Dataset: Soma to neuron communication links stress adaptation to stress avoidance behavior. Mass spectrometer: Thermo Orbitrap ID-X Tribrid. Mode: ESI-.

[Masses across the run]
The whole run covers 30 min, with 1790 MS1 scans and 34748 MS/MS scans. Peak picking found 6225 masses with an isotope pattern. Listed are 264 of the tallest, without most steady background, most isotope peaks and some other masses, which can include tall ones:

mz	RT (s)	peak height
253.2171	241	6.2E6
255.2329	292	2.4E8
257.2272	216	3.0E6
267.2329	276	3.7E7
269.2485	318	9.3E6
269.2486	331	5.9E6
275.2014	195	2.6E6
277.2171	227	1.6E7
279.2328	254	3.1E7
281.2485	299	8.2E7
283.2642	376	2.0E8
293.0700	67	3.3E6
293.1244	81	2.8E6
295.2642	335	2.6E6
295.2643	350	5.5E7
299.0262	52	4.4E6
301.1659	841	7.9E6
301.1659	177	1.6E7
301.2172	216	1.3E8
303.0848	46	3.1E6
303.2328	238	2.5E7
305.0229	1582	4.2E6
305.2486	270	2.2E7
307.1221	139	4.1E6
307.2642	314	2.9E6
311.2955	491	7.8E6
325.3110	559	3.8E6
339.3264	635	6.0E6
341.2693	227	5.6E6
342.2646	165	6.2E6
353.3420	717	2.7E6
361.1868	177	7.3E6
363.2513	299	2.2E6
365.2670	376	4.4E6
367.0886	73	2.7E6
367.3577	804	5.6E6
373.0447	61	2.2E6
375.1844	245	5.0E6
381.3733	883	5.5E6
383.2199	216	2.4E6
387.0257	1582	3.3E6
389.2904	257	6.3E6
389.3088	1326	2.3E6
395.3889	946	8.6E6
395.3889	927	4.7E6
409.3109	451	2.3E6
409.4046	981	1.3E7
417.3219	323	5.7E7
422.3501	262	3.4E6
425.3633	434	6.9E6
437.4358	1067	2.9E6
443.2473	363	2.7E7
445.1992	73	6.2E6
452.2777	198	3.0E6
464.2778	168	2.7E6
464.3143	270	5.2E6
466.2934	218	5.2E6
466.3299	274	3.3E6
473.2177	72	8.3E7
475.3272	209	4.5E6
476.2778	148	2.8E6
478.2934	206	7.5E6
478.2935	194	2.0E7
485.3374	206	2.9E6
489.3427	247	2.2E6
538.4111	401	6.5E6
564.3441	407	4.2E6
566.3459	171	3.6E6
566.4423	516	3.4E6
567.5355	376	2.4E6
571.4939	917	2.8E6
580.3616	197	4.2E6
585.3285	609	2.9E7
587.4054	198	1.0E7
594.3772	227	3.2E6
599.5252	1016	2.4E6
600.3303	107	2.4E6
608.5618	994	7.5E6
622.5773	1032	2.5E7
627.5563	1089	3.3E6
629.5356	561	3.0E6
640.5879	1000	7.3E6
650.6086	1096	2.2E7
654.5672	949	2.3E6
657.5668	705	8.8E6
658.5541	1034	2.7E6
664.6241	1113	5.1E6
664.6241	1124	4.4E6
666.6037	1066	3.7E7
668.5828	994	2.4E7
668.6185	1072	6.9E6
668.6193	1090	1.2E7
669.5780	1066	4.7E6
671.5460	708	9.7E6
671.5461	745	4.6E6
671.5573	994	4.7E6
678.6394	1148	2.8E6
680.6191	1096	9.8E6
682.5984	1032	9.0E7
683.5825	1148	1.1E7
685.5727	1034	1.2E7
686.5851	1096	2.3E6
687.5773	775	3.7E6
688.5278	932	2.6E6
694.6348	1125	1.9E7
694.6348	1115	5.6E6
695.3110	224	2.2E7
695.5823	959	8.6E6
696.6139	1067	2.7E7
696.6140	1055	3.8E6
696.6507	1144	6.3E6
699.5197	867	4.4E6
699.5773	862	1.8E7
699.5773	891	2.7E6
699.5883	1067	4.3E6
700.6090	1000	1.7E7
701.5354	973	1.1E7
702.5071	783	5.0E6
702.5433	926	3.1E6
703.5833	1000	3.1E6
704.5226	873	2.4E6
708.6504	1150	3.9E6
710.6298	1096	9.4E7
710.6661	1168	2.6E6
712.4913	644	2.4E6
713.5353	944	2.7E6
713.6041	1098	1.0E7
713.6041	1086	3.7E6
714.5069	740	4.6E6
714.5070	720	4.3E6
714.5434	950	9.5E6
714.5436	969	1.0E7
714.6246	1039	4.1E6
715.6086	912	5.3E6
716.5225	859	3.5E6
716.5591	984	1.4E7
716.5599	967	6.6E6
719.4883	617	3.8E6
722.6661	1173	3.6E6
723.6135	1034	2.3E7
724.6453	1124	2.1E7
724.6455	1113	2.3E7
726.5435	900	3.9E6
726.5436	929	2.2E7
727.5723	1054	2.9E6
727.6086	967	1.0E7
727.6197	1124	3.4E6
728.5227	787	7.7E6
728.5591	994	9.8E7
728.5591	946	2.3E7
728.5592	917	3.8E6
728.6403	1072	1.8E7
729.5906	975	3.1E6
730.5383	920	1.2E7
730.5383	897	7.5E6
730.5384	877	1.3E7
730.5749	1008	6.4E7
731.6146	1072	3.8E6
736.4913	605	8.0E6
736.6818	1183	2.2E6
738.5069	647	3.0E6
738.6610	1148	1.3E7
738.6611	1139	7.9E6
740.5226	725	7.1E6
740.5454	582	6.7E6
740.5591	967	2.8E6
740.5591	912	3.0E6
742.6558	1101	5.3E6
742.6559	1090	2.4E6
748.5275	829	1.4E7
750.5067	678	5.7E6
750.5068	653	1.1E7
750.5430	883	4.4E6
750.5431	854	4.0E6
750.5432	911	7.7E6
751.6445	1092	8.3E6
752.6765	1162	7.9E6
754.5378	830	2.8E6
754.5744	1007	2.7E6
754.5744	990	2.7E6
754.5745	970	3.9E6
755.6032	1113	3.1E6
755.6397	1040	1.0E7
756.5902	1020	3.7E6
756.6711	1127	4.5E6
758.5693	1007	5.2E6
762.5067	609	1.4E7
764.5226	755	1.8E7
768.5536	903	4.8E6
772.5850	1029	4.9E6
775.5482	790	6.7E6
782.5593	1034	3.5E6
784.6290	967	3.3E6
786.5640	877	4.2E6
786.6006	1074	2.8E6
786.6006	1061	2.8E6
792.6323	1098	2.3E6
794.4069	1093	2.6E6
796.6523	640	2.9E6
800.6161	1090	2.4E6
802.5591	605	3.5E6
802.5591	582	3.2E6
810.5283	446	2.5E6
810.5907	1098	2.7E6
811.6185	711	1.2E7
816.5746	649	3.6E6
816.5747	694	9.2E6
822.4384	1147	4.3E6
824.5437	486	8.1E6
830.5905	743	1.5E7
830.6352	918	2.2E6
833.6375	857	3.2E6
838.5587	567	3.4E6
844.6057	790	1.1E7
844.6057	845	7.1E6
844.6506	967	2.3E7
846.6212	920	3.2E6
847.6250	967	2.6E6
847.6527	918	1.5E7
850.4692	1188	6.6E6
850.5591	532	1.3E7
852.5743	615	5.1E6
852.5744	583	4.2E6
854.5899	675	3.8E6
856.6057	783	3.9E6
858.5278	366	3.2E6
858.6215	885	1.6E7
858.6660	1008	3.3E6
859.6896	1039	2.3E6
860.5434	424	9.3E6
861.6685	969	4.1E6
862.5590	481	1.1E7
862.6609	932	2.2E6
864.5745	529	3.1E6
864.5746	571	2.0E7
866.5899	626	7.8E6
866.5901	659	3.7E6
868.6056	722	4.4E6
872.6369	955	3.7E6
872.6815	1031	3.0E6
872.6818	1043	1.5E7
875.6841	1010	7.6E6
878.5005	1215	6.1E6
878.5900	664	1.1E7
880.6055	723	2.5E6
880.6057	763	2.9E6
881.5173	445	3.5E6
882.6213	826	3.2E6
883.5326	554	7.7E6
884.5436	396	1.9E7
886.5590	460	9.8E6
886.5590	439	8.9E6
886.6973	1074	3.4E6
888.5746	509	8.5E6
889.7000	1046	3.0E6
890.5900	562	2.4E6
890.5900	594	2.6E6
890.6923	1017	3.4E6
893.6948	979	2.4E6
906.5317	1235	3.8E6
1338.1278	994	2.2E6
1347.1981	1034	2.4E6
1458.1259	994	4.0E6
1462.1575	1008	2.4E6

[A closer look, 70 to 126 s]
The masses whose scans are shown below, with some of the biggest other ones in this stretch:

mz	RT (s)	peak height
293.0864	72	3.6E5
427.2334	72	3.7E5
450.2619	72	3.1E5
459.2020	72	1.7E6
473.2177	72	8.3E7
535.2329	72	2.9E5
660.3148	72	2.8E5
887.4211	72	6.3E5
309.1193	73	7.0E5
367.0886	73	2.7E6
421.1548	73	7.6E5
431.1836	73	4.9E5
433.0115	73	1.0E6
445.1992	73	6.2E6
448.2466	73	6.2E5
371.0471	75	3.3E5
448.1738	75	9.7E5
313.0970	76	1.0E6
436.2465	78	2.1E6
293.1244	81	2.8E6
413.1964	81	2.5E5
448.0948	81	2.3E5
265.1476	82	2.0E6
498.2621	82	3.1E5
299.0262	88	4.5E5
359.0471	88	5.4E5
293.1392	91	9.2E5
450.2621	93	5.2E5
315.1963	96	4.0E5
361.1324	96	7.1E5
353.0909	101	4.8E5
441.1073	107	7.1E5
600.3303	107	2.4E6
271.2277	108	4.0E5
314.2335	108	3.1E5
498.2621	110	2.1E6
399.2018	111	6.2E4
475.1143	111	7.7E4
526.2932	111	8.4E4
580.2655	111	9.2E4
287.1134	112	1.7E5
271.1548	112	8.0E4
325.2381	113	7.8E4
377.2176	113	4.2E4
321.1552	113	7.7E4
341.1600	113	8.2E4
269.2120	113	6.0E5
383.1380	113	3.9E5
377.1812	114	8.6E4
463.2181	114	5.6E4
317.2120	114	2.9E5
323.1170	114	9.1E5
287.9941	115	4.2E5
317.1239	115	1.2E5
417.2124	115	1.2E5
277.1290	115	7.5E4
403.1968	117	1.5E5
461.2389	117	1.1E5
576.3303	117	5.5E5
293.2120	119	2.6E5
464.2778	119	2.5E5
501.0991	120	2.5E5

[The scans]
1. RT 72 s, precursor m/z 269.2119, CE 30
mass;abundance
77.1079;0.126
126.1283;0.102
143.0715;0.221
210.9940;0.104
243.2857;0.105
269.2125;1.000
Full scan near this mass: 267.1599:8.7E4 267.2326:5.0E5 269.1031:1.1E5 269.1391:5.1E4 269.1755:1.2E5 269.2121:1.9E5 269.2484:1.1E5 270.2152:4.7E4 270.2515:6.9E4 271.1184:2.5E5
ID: Tentative composition C16H29O3-. The spectrum may be mixed.

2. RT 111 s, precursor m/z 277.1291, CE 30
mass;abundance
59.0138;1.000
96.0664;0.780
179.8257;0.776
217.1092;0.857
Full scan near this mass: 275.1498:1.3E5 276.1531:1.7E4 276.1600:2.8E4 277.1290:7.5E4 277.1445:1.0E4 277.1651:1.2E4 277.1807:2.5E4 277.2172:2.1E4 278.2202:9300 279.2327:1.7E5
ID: The ion is C12H21O7-. A better scan would help confirm this.

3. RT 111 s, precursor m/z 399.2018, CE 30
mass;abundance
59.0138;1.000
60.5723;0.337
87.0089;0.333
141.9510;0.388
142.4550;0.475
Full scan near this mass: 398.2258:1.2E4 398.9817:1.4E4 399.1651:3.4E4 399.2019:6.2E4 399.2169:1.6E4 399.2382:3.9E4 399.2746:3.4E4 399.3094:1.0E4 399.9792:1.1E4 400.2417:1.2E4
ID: Tentative composition C20H31O8-. The spectrum may be mixed.
Peaks:
59.0138: C2H3O2-
87.0089: C3H3O3-

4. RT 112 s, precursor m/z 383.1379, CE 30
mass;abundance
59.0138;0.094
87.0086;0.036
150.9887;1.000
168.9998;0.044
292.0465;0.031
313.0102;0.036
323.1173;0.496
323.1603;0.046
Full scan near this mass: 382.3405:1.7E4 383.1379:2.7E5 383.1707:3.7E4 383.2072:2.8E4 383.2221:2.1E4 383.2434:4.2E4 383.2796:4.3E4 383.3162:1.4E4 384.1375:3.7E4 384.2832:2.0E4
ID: Precursor loses C2H4O2 to 323.1173. Tentative formulas, best first: C15H27O9S-, score 0.13. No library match.

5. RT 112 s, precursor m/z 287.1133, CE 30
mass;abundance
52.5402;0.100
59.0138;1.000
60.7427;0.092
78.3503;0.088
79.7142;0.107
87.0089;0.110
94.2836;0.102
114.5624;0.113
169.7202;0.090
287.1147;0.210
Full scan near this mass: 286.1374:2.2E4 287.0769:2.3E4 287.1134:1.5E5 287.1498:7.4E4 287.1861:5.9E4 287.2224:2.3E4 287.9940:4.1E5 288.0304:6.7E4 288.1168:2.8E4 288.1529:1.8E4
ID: The ion is C13H19O7-. The spectrum may be mixed.
Peaks:
59.0138: C2H3O2-
87.0089: C3H3O3-
287.1147: precursor

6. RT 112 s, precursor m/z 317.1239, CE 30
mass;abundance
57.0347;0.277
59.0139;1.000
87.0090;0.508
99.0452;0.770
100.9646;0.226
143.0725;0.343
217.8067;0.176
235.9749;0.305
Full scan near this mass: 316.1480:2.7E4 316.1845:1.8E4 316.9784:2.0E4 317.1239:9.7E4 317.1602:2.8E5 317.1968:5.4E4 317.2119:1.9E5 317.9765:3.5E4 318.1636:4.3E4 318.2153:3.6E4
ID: The ion is C14H21O8-. A better scan would help confirm this. The spectrum may be mixed.
Peaks:
57.0347: C3H5O-
59.0139: C2H3O2-
87.0090: C3H3O3-
99.0452: C5H7O2-

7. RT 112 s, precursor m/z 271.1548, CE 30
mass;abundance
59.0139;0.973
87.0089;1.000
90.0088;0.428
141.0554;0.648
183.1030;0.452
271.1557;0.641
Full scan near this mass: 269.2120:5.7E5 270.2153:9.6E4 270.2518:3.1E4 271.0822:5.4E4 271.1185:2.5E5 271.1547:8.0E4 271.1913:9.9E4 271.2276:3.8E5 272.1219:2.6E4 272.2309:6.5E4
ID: Tentative composition C14H23O5-. The spectrum may be mixed.
Peaks:
59.0139: C2H3O2-
87.0089: C3H3O3- (C11H20O2 lost)
141.0554: C7H9O3- (C7H14O2 lost)
183.1030: C10H15O3- (C4H8O2 lost)
271.1557: precursor

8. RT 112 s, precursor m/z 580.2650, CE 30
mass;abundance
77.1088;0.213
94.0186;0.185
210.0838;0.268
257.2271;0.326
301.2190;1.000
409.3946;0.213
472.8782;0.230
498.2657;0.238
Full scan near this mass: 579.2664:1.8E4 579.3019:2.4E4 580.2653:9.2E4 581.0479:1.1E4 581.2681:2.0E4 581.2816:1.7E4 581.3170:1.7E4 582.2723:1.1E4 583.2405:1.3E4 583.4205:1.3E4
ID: Tentative formulas, best first: C32H39FN3O4S-, score 0.22. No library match.

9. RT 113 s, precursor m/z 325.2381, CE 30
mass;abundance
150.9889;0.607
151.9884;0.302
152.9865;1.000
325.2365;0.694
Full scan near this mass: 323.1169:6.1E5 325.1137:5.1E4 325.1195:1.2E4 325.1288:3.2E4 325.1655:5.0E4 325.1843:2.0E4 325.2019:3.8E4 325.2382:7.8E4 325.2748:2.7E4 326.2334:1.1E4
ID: Tentative composition C19H33O4-. A better scan would help confirm this. The spectrum may be mixed.

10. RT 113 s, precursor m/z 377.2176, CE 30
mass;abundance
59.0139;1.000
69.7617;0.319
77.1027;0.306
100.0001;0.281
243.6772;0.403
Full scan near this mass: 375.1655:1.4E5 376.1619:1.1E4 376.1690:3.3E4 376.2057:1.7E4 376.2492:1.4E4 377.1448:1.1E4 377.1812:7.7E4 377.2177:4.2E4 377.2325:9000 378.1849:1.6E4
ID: Tentative composition C18H33O8-. Some main peaks are unassigned, so the spectrum may be mixed. The spectrum may be mixed.

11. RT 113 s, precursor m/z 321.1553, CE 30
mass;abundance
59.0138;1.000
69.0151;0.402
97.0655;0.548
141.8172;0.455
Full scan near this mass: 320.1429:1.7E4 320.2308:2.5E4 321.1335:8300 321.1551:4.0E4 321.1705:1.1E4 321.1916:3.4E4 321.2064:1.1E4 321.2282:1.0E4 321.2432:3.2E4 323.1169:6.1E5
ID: Tentative composition C14H25O8-. The spectrum may be mixed.
Peaks:
59.0138: C2H3O2-
97.0655: C6H9O-

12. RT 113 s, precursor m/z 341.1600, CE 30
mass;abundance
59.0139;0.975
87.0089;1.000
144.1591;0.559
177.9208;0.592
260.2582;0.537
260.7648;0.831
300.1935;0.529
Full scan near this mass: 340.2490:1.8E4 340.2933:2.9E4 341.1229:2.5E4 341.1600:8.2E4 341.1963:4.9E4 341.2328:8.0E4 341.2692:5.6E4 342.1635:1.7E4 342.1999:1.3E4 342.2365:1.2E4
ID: Tentative composition C17H25O7-. The spectrum may be mixed.

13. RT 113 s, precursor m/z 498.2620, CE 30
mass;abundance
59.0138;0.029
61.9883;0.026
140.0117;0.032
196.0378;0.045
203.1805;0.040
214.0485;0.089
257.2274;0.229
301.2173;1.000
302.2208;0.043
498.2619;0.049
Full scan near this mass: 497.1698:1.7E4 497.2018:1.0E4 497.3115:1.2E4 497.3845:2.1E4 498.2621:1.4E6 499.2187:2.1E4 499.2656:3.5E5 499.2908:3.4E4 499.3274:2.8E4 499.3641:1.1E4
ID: Lipid: LPE 20:5 (C25H42NO7P, [M-H]-). The chain is known only by its carbons and double bonds.
Peaks:
196.0378: C5H11NO5P-
203.1805: C15H23-
214.0485: C5H13NO6P-
257.2274: C19H29-
301.2173: C20H29O2- (C5H12NO5P lost)
498.2619: precursor

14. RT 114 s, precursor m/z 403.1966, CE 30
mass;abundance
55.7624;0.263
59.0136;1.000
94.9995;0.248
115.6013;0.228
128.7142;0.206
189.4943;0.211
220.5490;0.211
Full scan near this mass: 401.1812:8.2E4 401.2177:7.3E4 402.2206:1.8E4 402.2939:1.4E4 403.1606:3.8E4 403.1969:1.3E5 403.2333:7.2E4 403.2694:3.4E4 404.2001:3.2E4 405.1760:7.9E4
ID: Tentative composition C19H31O9-. A better scan would help confirm this. The spectrum may be mixed.
Peaks:
59.0136: C2H3O2-

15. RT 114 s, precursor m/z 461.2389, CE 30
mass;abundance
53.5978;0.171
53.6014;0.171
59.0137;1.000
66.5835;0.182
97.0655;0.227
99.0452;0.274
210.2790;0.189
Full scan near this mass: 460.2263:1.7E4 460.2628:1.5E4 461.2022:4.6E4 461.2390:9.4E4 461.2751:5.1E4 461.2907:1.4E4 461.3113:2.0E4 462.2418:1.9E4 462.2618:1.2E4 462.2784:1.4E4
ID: The ion is C22H37O10-. The spectrum may be mixed.
Peaks:
59.0137: C2H3O2-
97.0655: C6H9O-
99.0452: C5H7O2-

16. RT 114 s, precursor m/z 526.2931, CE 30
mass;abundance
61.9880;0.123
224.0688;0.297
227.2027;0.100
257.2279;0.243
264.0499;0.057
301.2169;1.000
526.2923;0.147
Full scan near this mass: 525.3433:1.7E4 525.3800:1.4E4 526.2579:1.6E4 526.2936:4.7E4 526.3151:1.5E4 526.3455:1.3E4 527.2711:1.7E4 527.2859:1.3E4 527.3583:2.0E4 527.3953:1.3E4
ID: The ion is C27H45NO7P-. Likely class: Glycerophospholipids.
Peaks:
224.0688: C7H15NO5P-
257.2279: C19H29-
301.2169: C20H29O2-
526.2923: precursor

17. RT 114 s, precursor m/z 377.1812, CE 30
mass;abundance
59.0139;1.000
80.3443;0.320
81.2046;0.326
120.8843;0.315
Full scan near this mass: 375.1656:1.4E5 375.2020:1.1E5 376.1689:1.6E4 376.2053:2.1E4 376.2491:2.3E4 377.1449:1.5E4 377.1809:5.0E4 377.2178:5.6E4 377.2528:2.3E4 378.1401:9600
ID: The ion is C17H29O9-. A better scan would help confirm this. The spectrum may be mixed.
Peaks:
59.0139: C2H3O2-

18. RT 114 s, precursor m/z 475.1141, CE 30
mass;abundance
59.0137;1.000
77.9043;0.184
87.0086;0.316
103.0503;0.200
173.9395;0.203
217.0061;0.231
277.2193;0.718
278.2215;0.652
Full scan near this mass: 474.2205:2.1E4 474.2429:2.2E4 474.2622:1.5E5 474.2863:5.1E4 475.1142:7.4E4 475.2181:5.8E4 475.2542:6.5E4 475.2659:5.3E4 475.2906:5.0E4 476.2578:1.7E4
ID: Formula: undetermined. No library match. The spectrum may be mixed.

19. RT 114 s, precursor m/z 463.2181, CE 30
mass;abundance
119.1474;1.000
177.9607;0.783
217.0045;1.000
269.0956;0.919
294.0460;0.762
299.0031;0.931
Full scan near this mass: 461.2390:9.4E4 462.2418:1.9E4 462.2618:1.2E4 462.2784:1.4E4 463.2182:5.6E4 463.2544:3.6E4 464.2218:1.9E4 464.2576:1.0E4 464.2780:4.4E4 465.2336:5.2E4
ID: Tentative composition C21H35O11-. Another ion of the same compound would help confirm this. Some main peaks are unassigned, so the spectrum may be mixed.

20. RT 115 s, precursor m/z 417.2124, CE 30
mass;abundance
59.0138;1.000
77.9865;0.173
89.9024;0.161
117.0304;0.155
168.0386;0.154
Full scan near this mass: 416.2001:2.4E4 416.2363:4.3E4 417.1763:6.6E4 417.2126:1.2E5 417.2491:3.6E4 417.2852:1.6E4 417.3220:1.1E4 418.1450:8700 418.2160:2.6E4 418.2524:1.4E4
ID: Tentative composition C20H33O9-. The spectrum may be mixed.
Peaks:
59.0138: C2H3O2-

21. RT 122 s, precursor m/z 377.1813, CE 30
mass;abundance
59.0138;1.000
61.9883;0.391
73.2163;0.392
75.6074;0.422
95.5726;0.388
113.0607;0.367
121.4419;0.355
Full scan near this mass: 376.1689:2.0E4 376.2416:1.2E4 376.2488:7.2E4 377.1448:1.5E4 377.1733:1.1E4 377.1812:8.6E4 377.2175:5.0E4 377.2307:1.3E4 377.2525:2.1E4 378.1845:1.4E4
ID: Tentative composition C17H29O9-. Some main peaks are unassigned, so the spectrum may be mixed. The spectrum may be mixed.

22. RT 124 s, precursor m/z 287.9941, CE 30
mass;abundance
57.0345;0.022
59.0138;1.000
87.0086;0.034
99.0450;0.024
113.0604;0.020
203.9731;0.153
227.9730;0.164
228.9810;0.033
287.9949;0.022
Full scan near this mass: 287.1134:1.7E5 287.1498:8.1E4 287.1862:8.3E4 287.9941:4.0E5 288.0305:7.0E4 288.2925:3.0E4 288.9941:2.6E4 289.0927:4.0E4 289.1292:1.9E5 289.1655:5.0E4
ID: Precursor loses C2H4O2 to 227.9730. Tentative formulas, best first: C10H8Cl2N3O3-, score 0.43; C8H8N3O5P2-, score 0.40. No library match.

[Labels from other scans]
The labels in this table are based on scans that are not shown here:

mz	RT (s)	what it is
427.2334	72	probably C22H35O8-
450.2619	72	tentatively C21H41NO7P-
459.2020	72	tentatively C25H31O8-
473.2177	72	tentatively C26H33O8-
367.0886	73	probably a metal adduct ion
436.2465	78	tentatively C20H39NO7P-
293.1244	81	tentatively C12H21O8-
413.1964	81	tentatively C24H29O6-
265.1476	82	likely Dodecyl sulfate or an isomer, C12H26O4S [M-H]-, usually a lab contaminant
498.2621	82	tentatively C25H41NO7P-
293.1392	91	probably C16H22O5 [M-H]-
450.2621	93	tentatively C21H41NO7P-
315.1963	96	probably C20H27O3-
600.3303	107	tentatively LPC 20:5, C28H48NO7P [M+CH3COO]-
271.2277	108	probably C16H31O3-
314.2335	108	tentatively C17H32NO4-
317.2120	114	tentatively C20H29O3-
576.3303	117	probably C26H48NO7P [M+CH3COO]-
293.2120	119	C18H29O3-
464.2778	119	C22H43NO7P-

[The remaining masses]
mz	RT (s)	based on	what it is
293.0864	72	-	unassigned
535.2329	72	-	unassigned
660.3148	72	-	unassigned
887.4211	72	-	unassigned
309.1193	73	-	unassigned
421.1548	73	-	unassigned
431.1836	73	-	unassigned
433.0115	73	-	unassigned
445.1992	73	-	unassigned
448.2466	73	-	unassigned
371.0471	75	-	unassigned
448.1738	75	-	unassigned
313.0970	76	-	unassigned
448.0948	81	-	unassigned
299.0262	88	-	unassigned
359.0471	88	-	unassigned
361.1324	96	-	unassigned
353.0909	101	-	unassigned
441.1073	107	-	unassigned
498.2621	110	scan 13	LPE 20:5, C25H42NO7P [M-H]-
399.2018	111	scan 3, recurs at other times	tentatively C20H31O8- (the spectrum may be mixed) (perhaps background, or a peak's tail)
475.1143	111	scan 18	unassigned
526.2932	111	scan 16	C27H45NO7P-
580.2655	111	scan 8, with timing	probably [M-H+CH3COONa]- of the molecule that gives 498.2621 (LPE 20:5)
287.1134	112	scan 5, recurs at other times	C13H19O7- (the spectrum may be mixed) (perhaps background, or a peak's tail)
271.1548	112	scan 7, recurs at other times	tentatively C14H23O5- (the spectrum may be mixed) (perhaps background, or a peak's tail)
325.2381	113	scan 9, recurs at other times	tentatively C19H33O4- (the spectrum may be mixed) (perhaps background, or a peak's tail)
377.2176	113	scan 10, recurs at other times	tentatively C18H33O8- (the spectrum may be mixed) (perhaps background, or a peak's tail)
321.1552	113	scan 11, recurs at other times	tentatively C14H25O8- (the spectrum may be mixed) (perhaps background, or a peak's tail)
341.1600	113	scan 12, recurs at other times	tentatively C17H25O7- (the spectrum may be mixed) (perhaps background, or a peak's tail)
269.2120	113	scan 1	tentatively C16H29O3- (the spectrum may be mixed)
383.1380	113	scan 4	unassigned
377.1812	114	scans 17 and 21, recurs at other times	probably C17H29O9- (the spectrum may be mixed) (perhaps background, or a peak's tail)
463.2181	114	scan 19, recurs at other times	tentatively C21H35O11- (the spectrum may be mixed) (perhaps background, or a peak's tail)
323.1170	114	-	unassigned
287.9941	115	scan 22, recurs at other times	unassigned (perhaps background, or a peak's tail)
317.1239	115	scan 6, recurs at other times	probably C14H21O8- (the spectrum may be mixed) (perhaps background, or a peak's tail)
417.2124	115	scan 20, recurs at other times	tentatively C20H33O9- (the spectrum may be mixed) (perhaps background, or a peak's tail)
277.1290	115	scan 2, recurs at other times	probably C12H21O7- (perhaps background, or a peak's tail)
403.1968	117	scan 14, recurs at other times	tentatively C19H31O9- (the spectrum may be mixed) (perhaps background, or a peak's tail)
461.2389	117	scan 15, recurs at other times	C22H37O10- (the spectrum may be mixed) (perhaps background, or a peak's tail)
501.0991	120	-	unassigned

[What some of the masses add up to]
- At 110 s, 2 masses probably come from one molecule, LPE 20:5 (C25H42NO7P): 498.2621 [M-H]- and 580.2655 [M-H+CH3COONa]-.